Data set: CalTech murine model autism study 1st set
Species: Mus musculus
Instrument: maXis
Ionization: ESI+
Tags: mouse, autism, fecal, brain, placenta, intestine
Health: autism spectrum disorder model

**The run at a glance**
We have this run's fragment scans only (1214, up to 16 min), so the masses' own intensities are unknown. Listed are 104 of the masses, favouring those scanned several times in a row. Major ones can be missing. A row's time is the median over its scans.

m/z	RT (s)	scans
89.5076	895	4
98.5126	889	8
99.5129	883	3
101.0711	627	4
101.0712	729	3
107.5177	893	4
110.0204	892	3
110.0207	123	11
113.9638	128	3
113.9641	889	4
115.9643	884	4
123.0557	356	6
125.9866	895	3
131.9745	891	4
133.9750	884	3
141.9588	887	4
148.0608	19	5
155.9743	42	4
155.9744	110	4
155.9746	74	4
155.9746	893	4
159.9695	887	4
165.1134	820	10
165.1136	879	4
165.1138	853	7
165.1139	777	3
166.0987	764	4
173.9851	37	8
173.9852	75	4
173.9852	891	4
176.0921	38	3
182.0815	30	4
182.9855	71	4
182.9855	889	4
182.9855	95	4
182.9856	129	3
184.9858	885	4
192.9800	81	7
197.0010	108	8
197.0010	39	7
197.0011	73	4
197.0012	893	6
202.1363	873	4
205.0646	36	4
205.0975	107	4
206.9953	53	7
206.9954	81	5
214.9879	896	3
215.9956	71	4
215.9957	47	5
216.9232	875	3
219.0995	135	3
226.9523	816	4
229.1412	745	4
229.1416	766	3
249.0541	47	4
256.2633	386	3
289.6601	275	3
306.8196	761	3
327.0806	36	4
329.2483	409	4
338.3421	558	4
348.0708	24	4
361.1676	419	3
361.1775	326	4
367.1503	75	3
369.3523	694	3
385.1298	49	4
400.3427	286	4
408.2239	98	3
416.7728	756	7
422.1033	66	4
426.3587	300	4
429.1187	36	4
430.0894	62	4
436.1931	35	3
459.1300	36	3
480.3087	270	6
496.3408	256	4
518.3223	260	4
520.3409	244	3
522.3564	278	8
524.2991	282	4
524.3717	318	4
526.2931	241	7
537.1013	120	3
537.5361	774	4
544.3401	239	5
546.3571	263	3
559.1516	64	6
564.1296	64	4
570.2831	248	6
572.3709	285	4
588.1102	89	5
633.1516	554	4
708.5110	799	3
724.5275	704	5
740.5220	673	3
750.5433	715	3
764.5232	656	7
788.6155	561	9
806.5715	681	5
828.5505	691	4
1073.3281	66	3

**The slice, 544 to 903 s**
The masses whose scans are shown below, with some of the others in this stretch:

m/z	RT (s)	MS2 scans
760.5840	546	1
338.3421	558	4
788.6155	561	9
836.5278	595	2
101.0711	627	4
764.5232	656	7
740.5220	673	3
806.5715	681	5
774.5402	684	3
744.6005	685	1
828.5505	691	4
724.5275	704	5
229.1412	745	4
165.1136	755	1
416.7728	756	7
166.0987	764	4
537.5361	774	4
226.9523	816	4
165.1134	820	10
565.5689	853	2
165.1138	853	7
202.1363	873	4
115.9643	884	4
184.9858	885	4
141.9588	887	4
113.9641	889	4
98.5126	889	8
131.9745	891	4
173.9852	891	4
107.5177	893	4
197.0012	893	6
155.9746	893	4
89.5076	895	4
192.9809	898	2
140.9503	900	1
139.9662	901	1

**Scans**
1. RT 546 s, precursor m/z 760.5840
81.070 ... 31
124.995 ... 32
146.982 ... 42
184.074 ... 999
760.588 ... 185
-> Lipid PC 34:1 (C42H82NO8P, [M+H]+); chains and positions are not fixed. (p = 0.98)

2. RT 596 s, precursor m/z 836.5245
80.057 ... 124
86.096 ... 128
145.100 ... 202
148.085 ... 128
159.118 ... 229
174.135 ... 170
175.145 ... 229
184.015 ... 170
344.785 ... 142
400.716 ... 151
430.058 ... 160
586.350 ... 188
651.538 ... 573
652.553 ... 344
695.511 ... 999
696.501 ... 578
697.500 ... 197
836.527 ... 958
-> Small ions: 86.096 C5H12N+. No formula scored well. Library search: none.

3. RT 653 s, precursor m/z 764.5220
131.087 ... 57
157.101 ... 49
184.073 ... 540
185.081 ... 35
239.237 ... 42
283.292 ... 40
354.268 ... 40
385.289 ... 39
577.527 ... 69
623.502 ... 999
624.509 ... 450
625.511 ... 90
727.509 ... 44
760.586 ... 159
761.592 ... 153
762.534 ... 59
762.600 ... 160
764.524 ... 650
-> Fragment formulas: 624.509 C37H71NO4P+, 239.237 C16H31O+, 184.073 C5H15NO4P+, 157.101 C12H13+. Composition C43H75NO8P+; not identified further. (p = 0.99) Class: Glycerophospholipids.

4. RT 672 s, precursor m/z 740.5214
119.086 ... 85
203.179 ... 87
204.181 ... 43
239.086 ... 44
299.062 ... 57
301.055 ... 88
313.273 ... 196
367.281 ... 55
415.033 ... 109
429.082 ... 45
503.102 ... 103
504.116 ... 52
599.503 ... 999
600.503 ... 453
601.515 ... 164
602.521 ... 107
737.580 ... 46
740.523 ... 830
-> Assigned ions: 601.515 C39H69O4+, 599.503 C39H67O4+, 367.281 C22H39O4+, 313.273 C19H37O3+, 203.179 C15H23+, 119.086 C9H11+. Fragments are those of a phosphatidylethanolamine. Mass fits PE 36:4, C41H74NO8P, as [M+H]+. Only the total of carbons and double bonds is known.

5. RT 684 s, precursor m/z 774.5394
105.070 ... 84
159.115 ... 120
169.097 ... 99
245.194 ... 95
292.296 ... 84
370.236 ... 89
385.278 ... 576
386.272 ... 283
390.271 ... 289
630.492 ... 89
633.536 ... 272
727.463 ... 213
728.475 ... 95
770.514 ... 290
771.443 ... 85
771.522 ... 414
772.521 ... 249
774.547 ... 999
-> Small ions: 105.070 C8H9+. No formula scored well. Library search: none.

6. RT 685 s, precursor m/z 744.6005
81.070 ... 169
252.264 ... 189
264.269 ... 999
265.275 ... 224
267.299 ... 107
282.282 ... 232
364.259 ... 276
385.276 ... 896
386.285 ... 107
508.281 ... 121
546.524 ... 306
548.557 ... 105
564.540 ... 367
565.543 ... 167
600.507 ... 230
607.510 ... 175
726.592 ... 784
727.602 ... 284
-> Mass differences fit H2O to 726.592, C6H12O6 to 564.540. Peaks explained: 607.510 C34H71O8+, 546.524 C36H68NO2+, 264.269 C18H34N+. Ion C42H82NO9+, likely [M+H]+ of C42H81NO9; structure open. (p = 0.94)

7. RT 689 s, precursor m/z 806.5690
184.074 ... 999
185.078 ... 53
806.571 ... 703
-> Ion C46H81NO8P+, likely [M+H]+ of C46H80NO8P; structure open. (p = 0.94) Class: Glycerophospholipids.

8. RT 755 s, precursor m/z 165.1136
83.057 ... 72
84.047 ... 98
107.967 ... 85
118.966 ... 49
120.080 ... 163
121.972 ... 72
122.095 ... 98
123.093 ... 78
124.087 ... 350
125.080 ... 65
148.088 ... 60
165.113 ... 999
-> Mass differences fit NH3 to 148.088. Peaks explained: 148.088 C8H10N3+, 124.087 C6H10N3+. Tentative composition C8H13N4+.

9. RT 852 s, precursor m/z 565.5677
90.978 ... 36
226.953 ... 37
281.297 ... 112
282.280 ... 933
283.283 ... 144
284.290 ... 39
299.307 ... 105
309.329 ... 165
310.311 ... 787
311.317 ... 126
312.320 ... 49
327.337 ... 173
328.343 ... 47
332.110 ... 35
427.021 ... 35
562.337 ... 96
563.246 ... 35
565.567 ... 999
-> [M+H]+ of C36H72N2O2; probably N-[2-(hexadecanoylamino)ethyl]octadecanamide, CCCCCCCCCCCCCCCCCC(=O)NCCNC(=O)CCCCCCCCCCCCCCC or a near isomer. (p = 0.71) Class: Fatty Acyls. A better scan would help confirm this.

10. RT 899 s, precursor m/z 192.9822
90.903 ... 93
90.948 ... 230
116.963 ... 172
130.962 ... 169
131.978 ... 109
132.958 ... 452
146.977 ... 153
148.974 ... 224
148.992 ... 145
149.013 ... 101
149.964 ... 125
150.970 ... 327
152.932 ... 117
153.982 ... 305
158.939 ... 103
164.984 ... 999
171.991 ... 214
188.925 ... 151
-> Mass differences fit CO2 to 148.992, CH2O2 to 146.977. No formula scored well. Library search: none.

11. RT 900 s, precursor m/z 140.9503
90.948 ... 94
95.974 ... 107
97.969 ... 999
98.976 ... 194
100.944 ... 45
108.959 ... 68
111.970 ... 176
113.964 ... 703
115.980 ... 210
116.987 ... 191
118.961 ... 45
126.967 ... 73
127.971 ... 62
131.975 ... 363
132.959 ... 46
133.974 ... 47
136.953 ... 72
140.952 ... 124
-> Reads as inorganic or metal-containing ion. (p = 0.80)

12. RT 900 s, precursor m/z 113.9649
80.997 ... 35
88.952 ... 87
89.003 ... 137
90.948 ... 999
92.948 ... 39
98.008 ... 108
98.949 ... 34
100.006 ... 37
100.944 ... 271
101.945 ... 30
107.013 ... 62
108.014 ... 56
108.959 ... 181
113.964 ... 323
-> Probably not a sample metabolite as such: iron adduct ion, FeC2H4NO+. (p = 0.96)

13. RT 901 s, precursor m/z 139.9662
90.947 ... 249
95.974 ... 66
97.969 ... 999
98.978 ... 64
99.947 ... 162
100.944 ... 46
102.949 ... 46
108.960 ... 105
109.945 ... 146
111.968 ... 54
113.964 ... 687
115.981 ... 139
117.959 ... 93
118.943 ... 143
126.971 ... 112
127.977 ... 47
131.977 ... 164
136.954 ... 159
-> Reads as inorganic or metal-containing ion. (p = 0.80)

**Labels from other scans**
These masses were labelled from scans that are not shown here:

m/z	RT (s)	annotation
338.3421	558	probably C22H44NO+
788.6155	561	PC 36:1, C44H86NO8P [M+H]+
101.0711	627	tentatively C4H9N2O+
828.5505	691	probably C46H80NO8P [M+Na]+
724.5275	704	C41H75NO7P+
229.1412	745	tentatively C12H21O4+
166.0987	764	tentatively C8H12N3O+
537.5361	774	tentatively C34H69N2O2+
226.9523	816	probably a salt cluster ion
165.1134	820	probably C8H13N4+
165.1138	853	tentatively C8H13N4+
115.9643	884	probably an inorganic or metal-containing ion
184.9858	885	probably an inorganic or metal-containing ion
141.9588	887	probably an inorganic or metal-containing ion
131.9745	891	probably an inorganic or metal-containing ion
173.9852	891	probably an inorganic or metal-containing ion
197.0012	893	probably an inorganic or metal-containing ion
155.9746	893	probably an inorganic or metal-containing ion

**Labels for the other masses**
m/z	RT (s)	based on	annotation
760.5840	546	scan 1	PC 34:1, C42H82NO8P [M+H]+
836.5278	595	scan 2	unassigned
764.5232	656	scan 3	C43H75NO8P+
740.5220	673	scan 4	PE 36:4, C41H74NO8P [M+H]+
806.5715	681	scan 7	probably C46H80NO8P [M+H]+
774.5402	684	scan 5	unassigned
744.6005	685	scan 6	probably C42H81NO9 [M+H]+
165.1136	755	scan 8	tentatively C8H13N4+
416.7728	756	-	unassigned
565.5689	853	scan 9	likely N-[2-(hexadecanoylamino)ethyl]octadecanamide or an isomer, C36H72N2O2 [M+H]+, usually a lab contaminant
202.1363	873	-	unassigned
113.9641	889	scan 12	probably an iron adduct ion
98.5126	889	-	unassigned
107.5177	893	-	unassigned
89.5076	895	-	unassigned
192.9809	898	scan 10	unassigned
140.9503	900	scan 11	probably an inorganic or metal-containing ion
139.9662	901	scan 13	probably an inorganic or metal-containing ion